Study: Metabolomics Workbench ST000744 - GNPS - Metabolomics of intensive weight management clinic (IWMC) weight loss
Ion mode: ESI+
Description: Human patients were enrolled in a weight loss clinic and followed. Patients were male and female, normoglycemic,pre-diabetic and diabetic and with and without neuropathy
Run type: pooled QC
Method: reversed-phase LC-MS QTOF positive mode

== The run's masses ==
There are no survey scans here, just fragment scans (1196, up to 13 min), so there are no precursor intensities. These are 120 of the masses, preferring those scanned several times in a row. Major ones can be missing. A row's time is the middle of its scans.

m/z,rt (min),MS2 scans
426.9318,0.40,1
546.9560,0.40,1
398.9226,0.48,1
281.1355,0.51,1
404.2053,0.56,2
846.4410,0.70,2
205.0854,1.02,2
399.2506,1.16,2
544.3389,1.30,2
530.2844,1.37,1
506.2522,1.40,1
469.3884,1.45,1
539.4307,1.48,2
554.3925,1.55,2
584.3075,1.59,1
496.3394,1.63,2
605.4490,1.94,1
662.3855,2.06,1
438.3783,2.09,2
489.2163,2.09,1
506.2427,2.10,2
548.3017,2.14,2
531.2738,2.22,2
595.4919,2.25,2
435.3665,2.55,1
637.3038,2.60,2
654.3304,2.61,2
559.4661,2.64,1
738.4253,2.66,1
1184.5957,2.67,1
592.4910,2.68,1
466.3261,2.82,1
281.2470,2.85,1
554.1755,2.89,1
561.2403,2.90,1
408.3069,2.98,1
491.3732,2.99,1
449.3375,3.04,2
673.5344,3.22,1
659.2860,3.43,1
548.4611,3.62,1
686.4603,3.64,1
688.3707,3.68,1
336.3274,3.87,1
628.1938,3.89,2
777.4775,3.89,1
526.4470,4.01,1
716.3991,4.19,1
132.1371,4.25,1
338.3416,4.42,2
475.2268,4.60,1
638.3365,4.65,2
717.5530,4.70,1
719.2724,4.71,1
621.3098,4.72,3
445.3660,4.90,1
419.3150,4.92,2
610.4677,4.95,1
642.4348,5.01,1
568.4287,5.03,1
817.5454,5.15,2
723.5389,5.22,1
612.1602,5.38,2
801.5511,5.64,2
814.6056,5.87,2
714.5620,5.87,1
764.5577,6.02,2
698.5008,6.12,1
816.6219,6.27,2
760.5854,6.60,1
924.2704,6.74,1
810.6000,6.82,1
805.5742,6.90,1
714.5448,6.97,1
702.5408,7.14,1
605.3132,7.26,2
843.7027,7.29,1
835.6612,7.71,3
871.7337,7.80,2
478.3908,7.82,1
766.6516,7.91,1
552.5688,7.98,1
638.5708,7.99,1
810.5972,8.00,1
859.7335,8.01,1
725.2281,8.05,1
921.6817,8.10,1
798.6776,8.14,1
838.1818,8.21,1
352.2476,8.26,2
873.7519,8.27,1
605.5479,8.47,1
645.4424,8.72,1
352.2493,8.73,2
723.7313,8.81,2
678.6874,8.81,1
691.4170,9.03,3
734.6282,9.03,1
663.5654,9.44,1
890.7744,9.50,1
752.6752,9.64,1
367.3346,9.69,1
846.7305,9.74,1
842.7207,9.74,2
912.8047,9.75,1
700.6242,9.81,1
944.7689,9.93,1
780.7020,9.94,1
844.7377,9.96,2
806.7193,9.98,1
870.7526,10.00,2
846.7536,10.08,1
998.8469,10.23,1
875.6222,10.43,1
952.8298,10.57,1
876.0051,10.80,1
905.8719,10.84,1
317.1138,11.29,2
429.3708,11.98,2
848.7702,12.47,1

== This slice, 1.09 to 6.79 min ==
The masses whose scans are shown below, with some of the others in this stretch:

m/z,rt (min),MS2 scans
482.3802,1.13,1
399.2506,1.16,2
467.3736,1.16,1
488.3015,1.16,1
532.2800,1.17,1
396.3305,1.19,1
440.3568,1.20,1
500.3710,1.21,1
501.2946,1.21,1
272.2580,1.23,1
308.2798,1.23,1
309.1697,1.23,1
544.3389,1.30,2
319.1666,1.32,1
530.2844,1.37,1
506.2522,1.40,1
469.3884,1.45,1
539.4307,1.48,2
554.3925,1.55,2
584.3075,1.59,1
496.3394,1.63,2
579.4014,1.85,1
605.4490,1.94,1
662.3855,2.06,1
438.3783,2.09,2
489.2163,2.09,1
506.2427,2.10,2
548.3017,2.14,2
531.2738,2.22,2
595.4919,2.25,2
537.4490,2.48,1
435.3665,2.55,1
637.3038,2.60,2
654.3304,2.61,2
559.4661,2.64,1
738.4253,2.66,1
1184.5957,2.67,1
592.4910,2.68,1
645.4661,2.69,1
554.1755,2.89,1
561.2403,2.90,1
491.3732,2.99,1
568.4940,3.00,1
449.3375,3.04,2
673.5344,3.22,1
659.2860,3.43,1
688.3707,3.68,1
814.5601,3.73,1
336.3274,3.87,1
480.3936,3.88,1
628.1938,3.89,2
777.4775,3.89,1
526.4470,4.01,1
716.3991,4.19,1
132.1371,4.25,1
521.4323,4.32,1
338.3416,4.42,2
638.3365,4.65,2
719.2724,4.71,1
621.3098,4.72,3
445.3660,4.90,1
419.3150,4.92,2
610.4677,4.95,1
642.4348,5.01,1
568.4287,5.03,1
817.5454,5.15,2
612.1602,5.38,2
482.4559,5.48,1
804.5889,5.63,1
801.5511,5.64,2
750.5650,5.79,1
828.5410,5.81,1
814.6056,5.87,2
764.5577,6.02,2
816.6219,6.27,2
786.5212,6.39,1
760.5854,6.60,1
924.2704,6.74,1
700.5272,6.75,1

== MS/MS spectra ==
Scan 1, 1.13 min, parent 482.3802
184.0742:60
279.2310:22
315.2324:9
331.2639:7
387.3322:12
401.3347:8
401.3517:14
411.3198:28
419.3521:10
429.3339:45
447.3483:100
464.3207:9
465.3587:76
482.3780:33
Candidate ion formulas, none certain: C28H52NO5+ 0.20. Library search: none.

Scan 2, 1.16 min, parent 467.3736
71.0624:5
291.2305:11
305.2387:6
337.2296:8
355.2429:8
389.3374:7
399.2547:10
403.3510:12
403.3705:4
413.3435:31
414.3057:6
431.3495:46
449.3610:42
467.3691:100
Mass differences fit 3 H2O to 413.3435. Candidate ion formulas, none certain: C28H51O5+ 0.89. Top candidate: [M+H]+ of C28H50O5. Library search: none.

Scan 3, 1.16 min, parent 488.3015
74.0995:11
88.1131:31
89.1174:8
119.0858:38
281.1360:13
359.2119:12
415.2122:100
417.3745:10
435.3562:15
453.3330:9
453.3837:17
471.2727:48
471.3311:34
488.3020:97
Fragments with one fitting formula: 119.0858 C9H11+, 88.1131 C5H14N+. No formula scored well. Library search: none.

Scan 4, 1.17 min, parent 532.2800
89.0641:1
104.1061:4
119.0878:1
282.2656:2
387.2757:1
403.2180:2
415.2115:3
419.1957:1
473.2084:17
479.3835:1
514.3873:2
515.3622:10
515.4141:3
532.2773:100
Mass differences fit C3H9N to 473.2084. Fragments with one fitting formula: 104.1061 C5H14NO+. No formula scored well. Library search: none.

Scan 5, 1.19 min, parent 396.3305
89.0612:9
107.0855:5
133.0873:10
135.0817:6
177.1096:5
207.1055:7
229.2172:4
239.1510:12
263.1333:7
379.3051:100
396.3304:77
Mass differences fit NH3 to 379.3051. C20H46NO6+; most likely C20H42O6 as [M+NH4]+. No structure assigned. Confidence 0.91. Class: Organooxygen compounds. This scan alone may not settle the call.
Ranked candidates for C20H42O6 [M+NH4]+: 2-[2-[2-[2-(2-decoxyethoxy)ethoxy]ethoxy]ethoxy]ethanol, CCCCCCCCCCOCCOCCOCCOCCOCCO: 0.31; CC(C)CCCCCCCOCCOCCOCCOCCOCCO: 0.10; CCCCCCC(C)CCOCCOCCOCCOCCOCCO: 0.05; CCCCC(C)CCCCOCCOCCOCCOCCOCCO: 0.05; CCCCCCCC(C)COCCOCCOCCOCCOCCO: 0.04; not listed: 0.45

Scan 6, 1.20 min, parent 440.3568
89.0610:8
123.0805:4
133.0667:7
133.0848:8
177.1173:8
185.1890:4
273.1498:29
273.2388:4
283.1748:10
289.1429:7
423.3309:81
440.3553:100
Mass differences fit NH3 to 423.3309. C22H50NO7+; most likely C22H46O7 as [M+NH4]+. No structure assigned. Confidence 0.91. Class: Organooxygen compounds. This scan alone may not settle the call.
Ranked candidates for C22H46O7 [M+NH4]+: CCCCCCCCCCOCCOCCOCCOCCOCCOCCO: 0.48; CCCCCC(CCC)COCCOCCOCCOCCOCCOCCO: 0.04; CCCCCCCC(C)COCCOCCOCCOCCOCCOCCO: 0.03; CC(C)CCCCCCCOCCOCCOCCOCCOCCOCCO: 0.03; not listed: 0.42

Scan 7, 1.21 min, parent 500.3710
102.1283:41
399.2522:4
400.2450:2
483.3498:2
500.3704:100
Best ion formula, uncertain: C29H51NNaO4+. This ion alone may not settle the call. Confidence 0.76.

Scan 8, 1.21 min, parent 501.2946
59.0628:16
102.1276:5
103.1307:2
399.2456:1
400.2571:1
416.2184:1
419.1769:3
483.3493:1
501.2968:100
Best ion formula, uncertain: C28H41N2O6+. This ion alone may not settle the call.

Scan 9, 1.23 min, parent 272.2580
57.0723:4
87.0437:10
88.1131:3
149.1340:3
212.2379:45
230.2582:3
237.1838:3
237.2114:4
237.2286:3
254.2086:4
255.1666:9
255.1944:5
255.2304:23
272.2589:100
Mass differences fit C2H4O2 to 212.2379. Best ion formula, uncertain: C16H34NO2+. This scan alone may not settle the call. Confidence 0.73.

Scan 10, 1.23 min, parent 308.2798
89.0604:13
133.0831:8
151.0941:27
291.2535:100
Mass differences fit NH3 to 291.2535. Fragments with one fitting formula: 89.0604 C4H9O2+. No formula scored well. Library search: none.

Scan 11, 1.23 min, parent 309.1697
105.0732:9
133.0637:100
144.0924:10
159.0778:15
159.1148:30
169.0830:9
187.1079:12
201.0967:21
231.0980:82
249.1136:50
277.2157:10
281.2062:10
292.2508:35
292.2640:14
Best ion formula, uncertain: C17H25O5+. This scan alone may not settle the call.

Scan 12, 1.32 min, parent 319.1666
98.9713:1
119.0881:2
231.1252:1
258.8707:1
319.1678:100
Ion formula C20H24NaO2+; adduct and structure open. This ion alone may not settle the call.

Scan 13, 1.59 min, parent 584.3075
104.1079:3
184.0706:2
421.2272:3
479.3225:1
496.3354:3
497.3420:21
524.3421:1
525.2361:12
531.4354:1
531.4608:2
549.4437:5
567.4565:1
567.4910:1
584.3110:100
Mass differences fit C3H9N to 525.2361. Fragments with one fitting formula: 104.1079 C5H14NO+. No formula scored well. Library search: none.

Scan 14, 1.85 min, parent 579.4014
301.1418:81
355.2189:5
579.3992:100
Best ion formula, uncertain: C32H60KO6+. This ion alone may not settle the call. Confidence 0.62.

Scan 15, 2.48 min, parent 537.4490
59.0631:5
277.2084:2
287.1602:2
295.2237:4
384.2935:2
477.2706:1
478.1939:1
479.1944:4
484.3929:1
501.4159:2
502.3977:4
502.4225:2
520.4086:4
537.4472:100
Best ion formula, uncertain: C28H61N2O7+. This ion alone may not settle the call.

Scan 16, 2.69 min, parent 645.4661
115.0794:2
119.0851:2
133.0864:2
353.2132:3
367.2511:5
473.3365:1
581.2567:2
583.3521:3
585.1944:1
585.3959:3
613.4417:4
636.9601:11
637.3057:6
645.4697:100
Mass differences fit CH4O to 613.4417. Fragments with one fitting formula: 133.0864 C6H13O3+, 119.0851 C9H11+. No formula scored well. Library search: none.

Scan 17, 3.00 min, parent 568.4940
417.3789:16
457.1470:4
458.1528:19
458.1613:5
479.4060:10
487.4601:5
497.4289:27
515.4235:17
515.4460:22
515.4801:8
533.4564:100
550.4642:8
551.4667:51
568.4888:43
Mass differences fit NH3 to 551.4667, H2O + NH3 to 533.4564. No formula scored well. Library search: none.

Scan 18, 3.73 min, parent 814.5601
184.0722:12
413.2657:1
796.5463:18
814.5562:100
Best ion formula, uncertain: C44H81NO10P+. Confidence 0.83. Class: Glycerophospholipids.

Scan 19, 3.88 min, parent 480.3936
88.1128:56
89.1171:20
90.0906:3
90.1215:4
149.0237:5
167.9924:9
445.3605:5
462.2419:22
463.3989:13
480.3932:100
Fragments with one fitting formula: 90.0906 C4H12NO+, 88.1128 C5H14N+. No formula scored well. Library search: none.

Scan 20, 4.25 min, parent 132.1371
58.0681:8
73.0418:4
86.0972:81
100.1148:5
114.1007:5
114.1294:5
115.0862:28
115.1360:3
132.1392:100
Best ion formula, uncertain: C7H18NO+. This spectrum alone may not be enough to confirm it. Confidence 0.64.

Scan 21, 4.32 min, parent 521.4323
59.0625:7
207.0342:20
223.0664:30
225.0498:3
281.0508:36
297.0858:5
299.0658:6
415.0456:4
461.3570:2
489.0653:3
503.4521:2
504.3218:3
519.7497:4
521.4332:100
Likely siloxane background ion. Confidence 0.95.

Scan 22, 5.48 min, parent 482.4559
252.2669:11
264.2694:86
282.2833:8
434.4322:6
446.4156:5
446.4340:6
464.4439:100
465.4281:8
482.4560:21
Mass differences fit H2O to 464.4439. A weak lead: Cer 30:1;O2, C30H59NO3, [M+H]+. Confidence 0.64.

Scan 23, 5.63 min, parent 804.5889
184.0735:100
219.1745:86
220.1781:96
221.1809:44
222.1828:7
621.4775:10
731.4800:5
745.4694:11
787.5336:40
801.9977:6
Best ion formula, uncertain: C47H83NO7P+. This spectrum alone may not be enough to confirm it.

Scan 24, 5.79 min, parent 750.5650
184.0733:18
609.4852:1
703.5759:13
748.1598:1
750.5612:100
C40H81NO9P+; most likely C40H80NO9P as [M+H]+. No structure assigned. This scan alone may not settle the call. Confidence 0.78.

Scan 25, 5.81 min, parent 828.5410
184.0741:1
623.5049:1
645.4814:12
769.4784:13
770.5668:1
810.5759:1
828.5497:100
Best ion formula, uncertain: C46H78NNaO8P+. The selected precursor is its M+2 isotope peak. Confidence 0.52.

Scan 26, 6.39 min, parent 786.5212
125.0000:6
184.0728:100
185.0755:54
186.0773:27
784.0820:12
Best ion formula, uncertain: C40H78NNaO10P+. This ion alone may not settle the call. Confidence 0.73.

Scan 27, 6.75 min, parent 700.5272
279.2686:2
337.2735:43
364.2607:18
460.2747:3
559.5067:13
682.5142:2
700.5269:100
Mass differences fit C2H8NO4P to 559.5067. A weak lead: PE O-34:3, C39H74NO7P, [M+H]+. Confidence 0.58.

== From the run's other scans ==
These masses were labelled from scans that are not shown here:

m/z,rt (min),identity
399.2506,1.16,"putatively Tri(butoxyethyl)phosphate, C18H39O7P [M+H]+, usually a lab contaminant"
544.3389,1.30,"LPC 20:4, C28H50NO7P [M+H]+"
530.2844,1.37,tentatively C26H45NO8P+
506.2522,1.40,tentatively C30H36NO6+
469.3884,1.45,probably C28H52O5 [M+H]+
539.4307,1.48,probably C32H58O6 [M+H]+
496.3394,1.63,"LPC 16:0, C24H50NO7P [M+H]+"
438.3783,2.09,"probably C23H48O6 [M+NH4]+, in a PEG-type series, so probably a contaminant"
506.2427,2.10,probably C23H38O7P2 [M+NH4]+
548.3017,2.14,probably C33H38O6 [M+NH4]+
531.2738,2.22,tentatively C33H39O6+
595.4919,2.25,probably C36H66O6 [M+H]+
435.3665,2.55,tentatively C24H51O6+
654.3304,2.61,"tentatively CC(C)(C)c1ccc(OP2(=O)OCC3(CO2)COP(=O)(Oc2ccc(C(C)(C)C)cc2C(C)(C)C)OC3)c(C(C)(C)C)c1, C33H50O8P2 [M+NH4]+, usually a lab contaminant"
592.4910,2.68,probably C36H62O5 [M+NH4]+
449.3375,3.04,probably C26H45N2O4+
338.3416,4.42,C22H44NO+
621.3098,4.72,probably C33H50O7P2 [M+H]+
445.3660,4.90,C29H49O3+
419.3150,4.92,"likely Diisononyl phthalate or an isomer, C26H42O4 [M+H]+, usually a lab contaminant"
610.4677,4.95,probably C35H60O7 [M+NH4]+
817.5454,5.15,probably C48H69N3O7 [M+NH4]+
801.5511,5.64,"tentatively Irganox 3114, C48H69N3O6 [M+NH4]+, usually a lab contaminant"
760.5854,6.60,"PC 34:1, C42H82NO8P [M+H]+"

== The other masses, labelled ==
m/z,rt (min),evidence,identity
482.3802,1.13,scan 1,unassigned
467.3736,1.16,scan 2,unassigned
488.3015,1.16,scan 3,unassigned
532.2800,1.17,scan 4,unassigned
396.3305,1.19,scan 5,probably C20H42O6 [M+NH4]+
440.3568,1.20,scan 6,probably C22H46O7 [M+NH4]+
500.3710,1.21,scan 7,tentatively C29H51NNaO4+
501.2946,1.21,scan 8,tentatively C28H41N2O6+
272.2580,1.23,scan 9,tentatively C16H34NO2+
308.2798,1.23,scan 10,unassigned
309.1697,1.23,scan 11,tentatively C17H25O5+
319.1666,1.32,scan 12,probably C20H24NaO2+
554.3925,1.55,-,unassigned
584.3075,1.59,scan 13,unassigned
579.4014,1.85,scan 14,tentatively C32H60KO6+
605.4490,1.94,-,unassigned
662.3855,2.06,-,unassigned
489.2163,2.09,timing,probably [M+H]+ of the molecule that gives 506.2427 (C23H38O7P2)
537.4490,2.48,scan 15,tentatively C28H61N2O7+
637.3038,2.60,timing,"probably [M+H]+ of the molecule that gives 654.3304 (C33H50O8P2), usually a lab contaminant"
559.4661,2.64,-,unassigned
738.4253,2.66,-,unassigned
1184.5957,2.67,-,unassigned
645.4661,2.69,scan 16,unassigned
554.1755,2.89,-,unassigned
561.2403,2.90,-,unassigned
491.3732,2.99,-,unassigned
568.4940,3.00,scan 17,unassigned
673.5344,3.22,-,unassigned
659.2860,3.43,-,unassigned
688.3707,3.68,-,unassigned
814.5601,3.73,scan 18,tentatively C44H81NO10P+
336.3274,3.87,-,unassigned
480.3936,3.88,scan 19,unassigned
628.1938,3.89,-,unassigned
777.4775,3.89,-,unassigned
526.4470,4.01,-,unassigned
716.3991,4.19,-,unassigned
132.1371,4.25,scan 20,tentatively C7H18NO+
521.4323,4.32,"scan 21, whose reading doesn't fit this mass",unassigned
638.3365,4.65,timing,probably [M+NH4]+ of the molecule that gives 621.3098 (C33H50O7P2)
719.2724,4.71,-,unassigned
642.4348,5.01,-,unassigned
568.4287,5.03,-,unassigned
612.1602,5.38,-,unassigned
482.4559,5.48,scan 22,"tentatively Cer 30:1;O2, C30H59NO3 [M+H]+"
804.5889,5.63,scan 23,tentatively C47H83NO7P+
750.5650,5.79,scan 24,probably C40H80NO9P [M+H]+
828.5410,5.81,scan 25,perhaps an isotope peak of C46H78NNaO8P+
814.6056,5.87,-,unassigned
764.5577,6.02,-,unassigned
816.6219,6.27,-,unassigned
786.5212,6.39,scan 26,tentatively C40H78NNaO10P+
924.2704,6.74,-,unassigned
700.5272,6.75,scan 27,"tentatively PE O-34:3, C39H74NO7P [M+H]+"

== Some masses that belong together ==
- At 2.10 min, 2 masses probably come from one molecule, C23H38O7P2: 506.2427 [M+NH4]+ and 489.2163 [M+H]+.
- At 2.61 min, 2 masses probably come from one molecule, tentatively CC(C)(C)c1ccc(OP2(=O)OCC3(CO2)COP(=O)(Oc2ccc(C(C)(C)C)cc2C(C)(C)C)OC3)c(C(C)(C)C)c1 (C33H50O8P2), usually a lab contaminant: 654.3304 [M+NH4]+ and 637.3038 [M+H]+.
- At 4.72 min, 2 masses probably come from one molecule, C33H50O7P2: 621.3098 [M+H]+ and 638.3365 [M+NH4]+.